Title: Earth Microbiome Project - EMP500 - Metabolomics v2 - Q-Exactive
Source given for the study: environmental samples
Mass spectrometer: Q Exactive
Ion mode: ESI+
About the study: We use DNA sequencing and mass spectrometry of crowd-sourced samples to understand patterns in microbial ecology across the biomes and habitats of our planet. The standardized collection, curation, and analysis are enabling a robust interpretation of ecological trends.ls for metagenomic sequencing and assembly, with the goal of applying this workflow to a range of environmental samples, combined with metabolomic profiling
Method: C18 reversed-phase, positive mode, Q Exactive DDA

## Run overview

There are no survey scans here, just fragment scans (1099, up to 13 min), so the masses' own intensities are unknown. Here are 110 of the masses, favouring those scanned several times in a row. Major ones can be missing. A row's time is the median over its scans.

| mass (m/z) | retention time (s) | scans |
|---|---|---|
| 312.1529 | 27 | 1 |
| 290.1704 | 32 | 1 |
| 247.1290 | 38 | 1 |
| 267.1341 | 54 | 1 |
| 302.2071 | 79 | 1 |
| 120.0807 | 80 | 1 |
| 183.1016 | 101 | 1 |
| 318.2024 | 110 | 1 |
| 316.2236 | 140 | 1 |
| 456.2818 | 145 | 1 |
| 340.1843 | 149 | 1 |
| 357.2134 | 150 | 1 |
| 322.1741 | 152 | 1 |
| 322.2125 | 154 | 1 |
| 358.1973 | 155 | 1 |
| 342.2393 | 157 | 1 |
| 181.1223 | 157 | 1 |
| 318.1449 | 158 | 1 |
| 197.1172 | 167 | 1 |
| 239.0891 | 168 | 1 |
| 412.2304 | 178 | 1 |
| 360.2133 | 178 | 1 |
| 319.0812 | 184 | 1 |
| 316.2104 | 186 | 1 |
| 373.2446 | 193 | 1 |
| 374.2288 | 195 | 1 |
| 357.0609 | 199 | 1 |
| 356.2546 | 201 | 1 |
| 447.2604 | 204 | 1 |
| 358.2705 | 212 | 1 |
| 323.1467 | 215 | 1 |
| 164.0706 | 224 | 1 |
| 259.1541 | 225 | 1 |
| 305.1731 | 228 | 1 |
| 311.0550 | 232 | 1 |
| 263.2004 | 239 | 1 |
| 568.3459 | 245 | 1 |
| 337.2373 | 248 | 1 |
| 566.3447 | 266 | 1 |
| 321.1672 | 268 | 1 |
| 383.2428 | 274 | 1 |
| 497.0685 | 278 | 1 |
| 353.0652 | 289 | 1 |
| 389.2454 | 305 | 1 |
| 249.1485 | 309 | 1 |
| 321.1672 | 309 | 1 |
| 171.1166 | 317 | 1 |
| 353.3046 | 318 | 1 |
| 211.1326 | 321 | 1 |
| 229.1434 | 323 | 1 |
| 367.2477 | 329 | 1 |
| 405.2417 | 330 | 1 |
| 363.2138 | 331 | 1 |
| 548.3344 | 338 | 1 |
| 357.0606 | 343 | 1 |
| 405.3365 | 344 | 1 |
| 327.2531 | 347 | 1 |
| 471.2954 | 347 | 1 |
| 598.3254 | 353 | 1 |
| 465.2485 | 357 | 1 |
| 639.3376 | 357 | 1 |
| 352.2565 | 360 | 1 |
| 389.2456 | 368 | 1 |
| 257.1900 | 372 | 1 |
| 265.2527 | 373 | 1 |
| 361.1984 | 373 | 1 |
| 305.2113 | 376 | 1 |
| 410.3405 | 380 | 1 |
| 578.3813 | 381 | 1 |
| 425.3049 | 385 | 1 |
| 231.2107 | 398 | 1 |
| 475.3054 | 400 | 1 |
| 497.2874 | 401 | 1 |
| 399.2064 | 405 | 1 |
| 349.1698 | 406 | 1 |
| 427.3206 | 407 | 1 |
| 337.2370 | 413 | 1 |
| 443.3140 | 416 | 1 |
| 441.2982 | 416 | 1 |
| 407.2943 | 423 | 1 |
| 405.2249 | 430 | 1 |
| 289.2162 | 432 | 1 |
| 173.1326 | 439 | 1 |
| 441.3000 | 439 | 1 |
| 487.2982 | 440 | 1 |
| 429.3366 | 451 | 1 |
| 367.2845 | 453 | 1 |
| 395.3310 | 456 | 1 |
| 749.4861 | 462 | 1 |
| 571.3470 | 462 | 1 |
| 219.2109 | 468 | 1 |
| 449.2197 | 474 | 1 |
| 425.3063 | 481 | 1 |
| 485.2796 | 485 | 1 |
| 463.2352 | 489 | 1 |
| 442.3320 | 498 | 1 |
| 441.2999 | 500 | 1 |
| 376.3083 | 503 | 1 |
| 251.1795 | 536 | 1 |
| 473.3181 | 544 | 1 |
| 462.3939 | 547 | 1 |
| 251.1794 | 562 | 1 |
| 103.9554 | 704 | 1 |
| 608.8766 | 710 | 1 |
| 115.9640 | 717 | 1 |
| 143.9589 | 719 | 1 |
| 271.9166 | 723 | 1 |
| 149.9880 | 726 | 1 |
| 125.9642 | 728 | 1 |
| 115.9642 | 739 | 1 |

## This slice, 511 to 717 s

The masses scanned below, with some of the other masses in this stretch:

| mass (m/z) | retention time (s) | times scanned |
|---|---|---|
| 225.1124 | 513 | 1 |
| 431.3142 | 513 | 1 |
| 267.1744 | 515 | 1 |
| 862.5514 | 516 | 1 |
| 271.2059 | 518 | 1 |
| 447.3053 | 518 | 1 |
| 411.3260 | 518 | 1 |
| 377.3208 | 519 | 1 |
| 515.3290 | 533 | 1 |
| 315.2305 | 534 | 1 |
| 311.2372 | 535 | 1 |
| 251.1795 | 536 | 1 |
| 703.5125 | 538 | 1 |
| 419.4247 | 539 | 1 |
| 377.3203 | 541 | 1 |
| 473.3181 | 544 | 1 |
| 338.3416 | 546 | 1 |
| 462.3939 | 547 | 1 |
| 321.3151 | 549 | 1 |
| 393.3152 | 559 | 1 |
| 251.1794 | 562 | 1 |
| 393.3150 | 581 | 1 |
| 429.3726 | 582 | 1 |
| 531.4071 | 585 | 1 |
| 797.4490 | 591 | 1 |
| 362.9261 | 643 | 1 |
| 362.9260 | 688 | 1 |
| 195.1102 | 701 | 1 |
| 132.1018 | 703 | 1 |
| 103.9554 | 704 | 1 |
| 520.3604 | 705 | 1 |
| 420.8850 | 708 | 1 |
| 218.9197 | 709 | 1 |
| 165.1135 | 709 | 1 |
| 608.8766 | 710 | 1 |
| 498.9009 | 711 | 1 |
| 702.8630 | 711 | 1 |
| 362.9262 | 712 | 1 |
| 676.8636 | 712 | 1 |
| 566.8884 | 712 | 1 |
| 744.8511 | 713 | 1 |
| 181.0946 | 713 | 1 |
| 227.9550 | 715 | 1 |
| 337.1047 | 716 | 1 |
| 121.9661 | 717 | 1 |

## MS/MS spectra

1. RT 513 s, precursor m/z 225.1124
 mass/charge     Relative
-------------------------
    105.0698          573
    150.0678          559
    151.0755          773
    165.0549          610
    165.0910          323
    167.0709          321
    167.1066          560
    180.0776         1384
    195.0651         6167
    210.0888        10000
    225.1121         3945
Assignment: The ion is C12H17O4+.
Candidates for C12H18O5 [M+H-H2O]+, with the chance of each:
COc1cc(C(C)O)c(OC)c(OC)c1OC (in silico) (0.10)
(2,3,4,5-tetramethoxy-6-methylphenyl)methanol, COc1c(C)c(CO)c(OC)c(OC)c1OC (0.03)
COc1cc(CCO)c(OC)c(OC)c1OC (in silico) (0.03)
something else (0.84)
Peaks:
m/z 105.0698 C8H9+
m/z 151.0755 C9H11O2+ loss of C3H6O2
m/z 165.0549 C9H9O3+ loss of C3H8O
m/z 167.1066 C10H15O2+ loss of C2H2O2
m/z 180.0776 C10H12O3+•
m/z 195.0651 C10H11O4+ loss of C2H6
m/z 210.0888 C11H14O4+•
m/z 225.1121 C12H17O4+ precursor

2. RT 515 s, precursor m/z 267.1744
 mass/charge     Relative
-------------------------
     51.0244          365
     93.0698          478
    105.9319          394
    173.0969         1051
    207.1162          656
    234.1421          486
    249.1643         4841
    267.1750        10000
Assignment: The ion is C19H23O+.
Peaks:
m/z 93.0698 C7H9+
m/z 173.0969 C12H13O+ loss of C7H10
m/z 207.1162 C16H15+ loss of C3H8O
m/z 249.1643 C19H21+ loss of H2O
m/z 267.1750 C19H23O+ precursor

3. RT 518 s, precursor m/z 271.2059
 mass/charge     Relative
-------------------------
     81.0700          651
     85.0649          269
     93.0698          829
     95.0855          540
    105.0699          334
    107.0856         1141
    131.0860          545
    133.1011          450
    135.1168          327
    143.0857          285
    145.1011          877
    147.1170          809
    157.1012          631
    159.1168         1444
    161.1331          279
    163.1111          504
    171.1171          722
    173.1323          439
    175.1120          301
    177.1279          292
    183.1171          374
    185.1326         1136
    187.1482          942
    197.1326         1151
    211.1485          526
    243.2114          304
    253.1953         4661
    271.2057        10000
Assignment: The ion is C19H27O+. Class: Steroids and steroid derivatives.
Peaks:
m/z 81.0700 C6H9+
m/z 85.0649 C5H9O+
m/z 93.0698 C7H9+
m/z 95.0855 C7H11+
m/z 105.0699 C8H9+
m/z 107.0856 C8H11+
m/z 131.0860 C10H11+
m/z 143.0857 C11H11+
m/z 145.1011 C11H13+
m/z 157.1012 C12H13+
m/z 159.1168 C12H15+
m/z 161.1331 C12H17+
m/z 163.1111 C11H15O+
m/z 171.1171 C13H15+
m/z 173.1323 C13H17+ loss of C6H10O
m/z 175.1120 C12H15O+ loss of C7H12
m/z 177.1279 C12H17O+ loss of C7H10
m/z 183.1171 C14H15+ loss of C5H12O
m/z 185.1326 C14H17+ loss of C5H10O
m/z 187.1482 C14H19+ loss of C5H8O
m/z 197.1326 C15H17+ loss of C4H10O
m/z 211.1485 C16H19+ loss of C3H8O
m/z 243.2114 C18H27+ loss of CO
m/z 253.1953 C19H25+ loss of H2O
m/z 271.2057 C19H27O+ precursor

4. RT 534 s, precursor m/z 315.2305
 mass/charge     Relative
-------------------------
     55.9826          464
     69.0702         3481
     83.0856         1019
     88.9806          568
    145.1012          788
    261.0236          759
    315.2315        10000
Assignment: By mass alone: 145.1012 C11H13+, 83.0856 C6H11+, 69.0702 C5H9+. Candidate ion formulas, none certain: C19H32NaO2+, score 0.08. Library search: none.

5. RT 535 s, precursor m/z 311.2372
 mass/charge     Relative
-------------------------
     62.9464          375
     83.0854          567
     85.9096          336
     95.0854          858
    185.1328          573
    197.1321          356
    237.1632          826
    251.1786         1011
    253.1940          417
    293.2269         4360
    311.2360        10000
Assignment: The ion is C22H31O+. Class: Steroids and steroid derivatives.
Peaks:
m/z 83.0854 C6H11+
m/z 95.0854 C7H11+
m/z 185.1328 C14H17+
m/z 197.1321 C15H17+
m/z 237.1632 C18H21+ loss of C4H10O
m/z 251.1786 C19H23+ loss of C3H8O
m/z 293.2269 C22H29+ loss of H2O
m/z 311.2360 C22H31O+ precursor

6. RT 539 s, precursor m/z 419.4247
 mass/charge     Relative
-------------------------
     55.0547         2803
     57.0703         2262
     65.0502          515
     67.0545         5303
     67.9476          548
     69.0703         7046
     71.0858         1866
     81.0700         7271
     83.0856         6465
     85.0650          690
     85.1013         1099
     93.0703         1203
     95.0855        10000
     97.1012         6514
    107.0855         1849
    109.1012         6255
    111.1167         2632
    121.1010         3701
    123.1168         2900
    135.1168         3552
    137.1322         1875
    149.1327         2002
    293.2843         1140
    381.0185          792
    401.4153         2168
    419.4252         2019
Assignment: The ion is C29H55O+.
Peaks:
m/z 55.0547 C4H7+
m/z 57.0703 C4H9+
m/z 67.0545 C5H7+
m/z 69.0703 C5H9+
m/z 71.0858 C5H11+
m/z 81.0700 C6H9+
m/z 83.0856 C6H11+
m/z 85.0650 C5H9O+
m/z 85.1013 C6H13+
m/z 93.0703 C7H9+
m/z 95.0855 C7H11+
m/z 97.1012 C7H13+
m/z 107.0855 C8H11+
m/z 109.1012 C8H13+
m/z 111.1167 C8H15+
m/z 123.1168 C9H15+
m/z 137.1322 C10H17+
m/z 149.1327 C11H17+
m/z 293.2843 C20H37O+
m/z 401.4153 C29H53+ loss of H2O
m/z 419.4252 C29H55O+ precursor

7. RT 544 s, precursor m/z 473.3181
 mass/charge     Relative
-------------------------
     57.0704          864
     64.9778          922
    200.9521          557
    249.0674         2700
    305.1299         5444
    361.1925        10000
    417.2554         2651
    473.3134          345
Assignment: Ion C29H46O3P+, likely [M+H]+ of C29H45O3P; structure open. Class: Benzene and substituted derivatives.
Candidates for C29H45O3P [M+H]+, with the chance of each:
CC(C)(C)c1ccc(OP(C)(=O)Oc2ccc(C(C)(C)C)cc2C(C)(C)C)c(C(C)(C)C)c1 (0.25)
bis(2,4-ditert-butylphenyl) methyl phosphite, COP(Oc1ccc(C(C)(C)C)cc1C(C)(C)C)Oc1ccc(C(C)(C)C)cc1C(C)(C)C (0.14)
Cc1cc(C(C)(C)C)c(OP(O)Oc2ccc(C(C)(C)C)cc2C(C)(C)C)c(C(C)(C)C)c1 (0.11)
something else (0.50)
Peaks:
m/z 57.0704 C4H9+
m/z 249.0674 C13H14O3P+
m/z 305.1299 C17H22O3P+
m/z 361.1925 C21H30O3P+
m/z 417.2554 C25H38O3P+ loss of C4H8
m/z 473.3134 C29H46O3P+ precursor

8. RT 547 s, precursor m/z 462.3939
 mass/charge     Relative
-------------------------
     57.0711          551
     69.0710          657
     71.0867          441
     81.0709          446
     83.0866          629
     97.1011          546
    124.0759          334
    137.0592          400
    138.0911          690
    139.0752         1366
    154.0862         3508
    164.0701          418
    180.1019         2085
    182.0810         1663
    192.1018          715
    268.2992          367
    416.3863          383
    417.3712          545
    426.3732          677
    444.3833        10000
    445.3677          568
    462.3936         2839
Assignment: The ion is C29H52NO3+.
Peaks:
m/z 97.1011 C7H13+
m/z 137.0592 C8H9O2+
m/z 138.0911 C8H12NO+
m/z 139.0752 C8H11O2+
m/z 154.0862 C8H12NO2+
m/z 164.0701 C9H10NO2+
m/z 180.1019 C10H14NO2+
m/z 182.0810 C9H12NO3+
m/z 192.1018 C11H14NO2+
m/z 426.3732 C29H48NO+ loss of 2 H2O
m/z 444.3833 C29H50NO2+ loss of H2O
m/z 445.3677 C29H49O3+ loss of NH3
m/z 462.3936 C29H52NO3+ precursor

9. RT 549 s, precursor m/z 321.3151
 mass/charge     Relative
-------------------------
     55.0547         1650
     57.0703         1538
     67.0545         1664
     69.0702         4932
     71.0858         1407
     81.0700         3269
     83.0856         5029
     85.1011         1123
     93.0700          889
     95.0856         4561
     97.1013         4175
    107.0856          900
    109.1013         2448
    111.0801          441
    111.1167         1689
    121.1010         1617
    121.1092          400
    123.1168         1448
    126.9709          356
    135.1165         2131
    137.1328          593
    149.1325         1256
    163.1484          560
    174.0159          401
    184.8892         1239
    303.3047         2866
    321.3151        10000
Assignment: The ion is C22H41O+. Class: Fatty Acyls.
Peaks:
m/z 55.0547 C4H7+
m/z 57.0703 C4H9+
m/z 67.0545 C5H7+
m/z 69.0702 C5H9+
m/z 71.0858 C5H11+
m/z 81.0700 C6H9+
m/z 83.0856 C6H11+
m/z 85.1011 C6H13+
m/z 93.0700 C7H9+
m/z 95.0856 C7H11+
m/z 97.1013 C7H13+
m/z 107.0856 C8H11+
m/z 109.1013 C8H13+
m/z 111.0801 C7H11O+
m/z 111.1167 C8H15+
m/z 123.1168 C9H15+
m/z 137.1328 C10H17+
m/z 149.1325 C11H17+
m/z 163.1484 C12H19+
m/z 303.3047 C22H39+ loss of H2O
m/z 321.3151 C22H41O+ precursor

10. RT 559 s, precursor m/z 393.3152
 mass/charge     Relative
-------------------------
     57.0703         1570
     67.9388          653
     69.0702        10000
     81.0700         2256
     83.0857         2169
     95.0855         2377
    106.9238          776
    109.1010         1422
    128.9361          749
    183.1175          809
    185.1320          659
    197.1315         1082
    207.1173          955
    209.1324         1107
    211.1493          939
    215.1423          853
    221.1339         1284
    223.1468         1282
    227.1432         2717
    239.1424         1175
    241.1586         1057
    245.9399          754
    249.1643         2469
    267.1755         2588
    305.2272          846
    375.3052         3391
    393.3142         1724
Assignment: The ion is C28H41O+.
Peaks:
m/z 57.0703 C4H9+
m/z 69.0702 C5H9+
m/z 81.0700 C6H9+
m/z 83.0857 C6H11+
m/z 95.0855 C7H11+
m/z 109.1010 C8H13+
m/z 183.1175 C14H15+
m/z 185.1320 C14H17+
m/z 207.1173 C16H15+
m/z 209.1324 C16H17+
m/z 215.1423 C15H19O+
m/z 227.1432 C16H19O+
m/z 239.1424 C17H19O+
m/z 241.1586 C17H21O+
m/z 249.1643 C19H21+
m/z 305.2272 C23H29+ loss of C5H12O
m/z 375.3052 C28H39+ loss of H2O
m/z 393.3142 C28H41O+ precursor

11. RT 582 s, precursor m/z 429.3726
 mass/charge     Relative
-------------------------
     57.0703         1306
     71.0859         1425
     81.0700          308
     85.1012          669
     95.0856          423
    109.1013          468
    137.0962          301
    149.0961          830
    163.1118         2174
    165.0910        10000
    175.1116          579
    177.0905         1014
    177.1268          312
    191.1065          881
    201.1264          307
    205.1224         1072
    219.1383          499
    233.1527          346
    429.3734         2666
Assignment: The ion is C29H49O2+. Class: Prenol lipids.
Candidates, with the chance of each:
Cc1c(C)c2c(c(C)c1O)C=CC(C)(CCCC(C)CCCC(C)CCCC(C)C)O2 as [M+H]+ (0.12)
Tocopherylquinone, CC1=C(C)C(=O)C(CCC(C)(O)CCCC(C)CCCC(C)CCCC(C)C)=C(C)C1=O as [M+H-H2O]+ (0.09)
Cc1c(C)c2c(c(C)c1O)CCC(C)(CCCC(C)CCCC(C)CCCC(C)(C)O)O2 as [M+H-H2O]+ (0.04)
13-hydroxy-alpha-tocopherol, Cc1c(C)c2c(c(C)c1O)CCC(C)(CCCC(C)CCCC(C)CCCC(C)CO)O2 as [M+H-H2O]+ (0.03)
something else (0.72)
Peaks:
m/z 57.0703 C4H9+
m/z 71.0859 C5H11+
m/z 85.1012 C6H13+
m/z 95.0856 C7H11+
m/z 109.1013 C8H13+
m/z 149.0961 C10H13O+
m/z 163.1118 C11H15O+
m/z 165.0910 C10H13O2+
m/z 175.1116 C12H15O+
m/z 177.0905 C11H13O2+
m/z 191.1065 C12H15O2+
m/z 205.1224 C13H17O2+
m/z 219.1383 C14H19O2+
m/z 429.3734 C29H49O2+ precursor

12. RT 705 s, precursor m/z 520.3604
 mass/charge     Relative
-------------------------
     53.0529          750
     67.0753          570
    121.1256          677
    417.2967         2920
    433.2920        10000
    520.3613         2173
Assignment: Tentative composition C28H51NNaO6+.
Peaks:
m/z 417.2967 C24H42NaO4+
m/z 433.2920 C24H42NaO5+ loss of C4H9NO
m/z 520.3613 C28H51NNaO6+ precursor

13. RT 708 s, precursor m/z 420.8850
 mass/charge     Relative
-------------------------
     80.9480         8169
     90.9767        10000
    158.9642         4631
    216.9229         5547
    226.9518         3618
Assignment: Reads as inorganic or metal-containing ion.

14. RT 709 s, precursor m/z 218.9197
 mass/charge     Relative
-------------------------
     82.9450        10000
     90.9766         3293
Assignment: Reads as inorganic or metal-containing ion.

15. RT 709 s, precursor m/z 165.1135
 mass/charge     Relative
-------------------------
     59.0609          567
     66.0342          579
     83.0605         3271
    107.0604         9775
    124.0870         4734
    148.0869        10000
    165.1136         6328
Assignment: The ion is C8H13N4+.
Peaks:
m/z 59.0609 C2H7N2+
m/z 66.0342 C4H4N+ loss of C4H9N3
m/z 83.0605 C4H7N2+ loss of C4H6N2
m/z 107.0604 C6H7N2+ loss of C2H6N2
m/z 124.0870 C6H10N3+ loss of C2H3N
m/z 148.0869 C8H10N3+ loss of NH3
m/z 165.1136 C8H13N4+ precursor

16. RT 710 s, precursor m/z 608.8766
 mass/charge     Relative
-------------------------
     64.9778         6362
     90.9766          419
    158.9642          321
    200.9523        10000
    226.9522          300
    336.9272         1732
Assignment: Reads as inorganic or metal-containing ion.

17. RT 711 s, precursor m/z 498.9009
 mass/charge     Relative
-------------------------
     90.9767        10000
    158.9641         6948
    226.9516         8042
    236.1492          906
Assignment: Reads as salt cluster ion.

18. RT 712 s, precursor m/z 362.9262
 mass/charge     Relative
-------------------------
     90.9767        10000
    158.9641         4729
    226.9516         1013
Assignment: Reads as salt cluster ion.

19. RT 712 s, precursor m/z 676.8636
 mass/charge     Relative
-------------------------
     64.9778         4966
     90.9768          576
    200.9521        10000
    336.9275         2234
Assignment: Reads as inorganic or metal-containing ion.

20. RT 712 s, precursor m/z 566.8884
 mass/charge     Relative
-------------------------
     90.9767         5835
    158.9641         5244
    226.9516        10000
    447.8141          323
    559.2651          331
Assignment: Reads as salt cluster ion.

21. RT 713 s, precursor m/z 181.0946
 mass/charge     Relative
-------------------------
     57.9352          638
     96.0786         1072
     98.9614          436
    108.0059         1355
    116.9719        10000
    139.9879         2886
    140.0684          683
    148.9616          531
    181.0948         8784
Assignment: Tentative composition C7H14N2NaO2+. Much of the strong signal is not assigned to this ion.

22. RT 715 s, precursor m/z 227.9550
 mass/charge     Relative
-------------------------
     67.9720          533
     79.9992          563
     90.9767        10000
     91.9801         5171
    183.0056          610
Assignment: Reads as inorganic or metal-containing ion.

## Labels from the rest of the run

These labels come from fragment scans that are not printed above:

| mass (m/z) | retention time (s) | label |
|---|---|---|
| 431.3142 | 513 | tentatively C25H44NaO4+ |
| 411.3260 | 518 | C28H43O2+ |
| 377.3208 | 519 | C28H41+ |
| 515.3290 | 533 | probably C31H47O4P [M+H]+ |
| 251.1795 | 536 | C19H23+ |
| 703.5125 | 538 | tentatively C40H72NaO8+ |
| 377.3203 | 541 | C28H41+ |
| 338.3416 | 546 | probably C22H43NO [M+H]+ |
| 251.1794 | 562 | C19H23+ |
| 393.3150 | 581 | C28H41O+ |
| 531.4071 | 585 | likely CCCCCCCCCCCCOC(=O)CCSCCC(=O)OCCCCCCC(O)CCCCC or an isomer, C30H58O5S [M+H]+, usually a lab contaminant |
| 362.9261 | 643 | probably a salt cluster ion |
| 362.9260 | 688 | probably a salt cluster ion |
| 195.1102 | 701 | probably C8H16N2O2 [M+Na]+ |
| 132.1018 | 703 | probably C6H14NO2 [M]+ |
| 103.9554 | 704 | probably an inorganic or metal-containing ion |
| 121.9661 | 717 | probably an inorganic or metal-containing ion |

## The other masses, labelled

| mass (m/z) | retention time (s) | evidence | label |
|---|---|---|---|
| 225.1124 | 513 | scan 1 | C12H17O4+ |
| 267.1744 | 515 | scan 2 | C19H23O+ |
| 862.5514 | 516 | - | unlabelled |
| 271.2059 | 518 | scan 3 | C19H27O+ |
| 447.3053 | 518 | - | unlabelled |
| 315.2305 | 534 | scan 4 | unlabelled |
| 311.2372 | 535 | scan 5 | C22H31O+ |
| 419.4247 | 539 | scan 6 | C29H55O+ |
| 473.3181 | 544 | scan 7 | probably C29H45O3P [M+H]+ |
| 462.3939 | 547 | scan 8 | C29H52NO3+ |
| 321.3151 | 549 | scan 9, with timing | probably [M+H-NH3]+ of the molecule that gives 338.3416 (C22H43NO) |
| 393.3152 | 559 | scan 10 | C28H41O+ |
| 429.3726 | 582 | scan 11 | C29H49O2+ |
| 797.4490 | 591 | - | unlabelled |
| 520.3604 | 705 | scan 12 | tentatively C28H51NNaO6+ |
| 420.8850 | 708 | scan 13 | probably an inorganic or metal-containing ion |
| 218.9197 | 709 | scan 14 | probably an inorganic or metal-containing ion |
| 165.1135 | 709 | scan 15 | C8H13N4+ |
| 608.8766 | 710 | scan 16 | probably an inorganic or metal-containing ion |
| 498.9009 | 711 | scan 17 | probably a salt cluster ion |
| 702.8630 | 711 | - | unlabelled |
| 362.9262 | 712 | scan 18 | probably a salt cluster ion |
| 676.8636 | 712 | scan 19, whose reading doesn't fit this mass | unlabelled |
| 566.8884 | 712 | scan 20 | probably a salt cluster ion |
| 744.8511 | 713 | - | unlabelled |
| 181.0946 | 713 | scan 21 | tentatively C7H14N2NaO2+ (the spectrum may be mixed) |
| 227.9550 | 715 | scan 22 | probably an inorganic or metal-containing ion |
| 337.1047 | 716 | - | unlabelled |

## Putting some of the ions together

- At 546 s, 2 masses probably come from one molecule, C22H43NO: 338.3416 [M+H]+ and 321.3151 [M+H-NH3]+.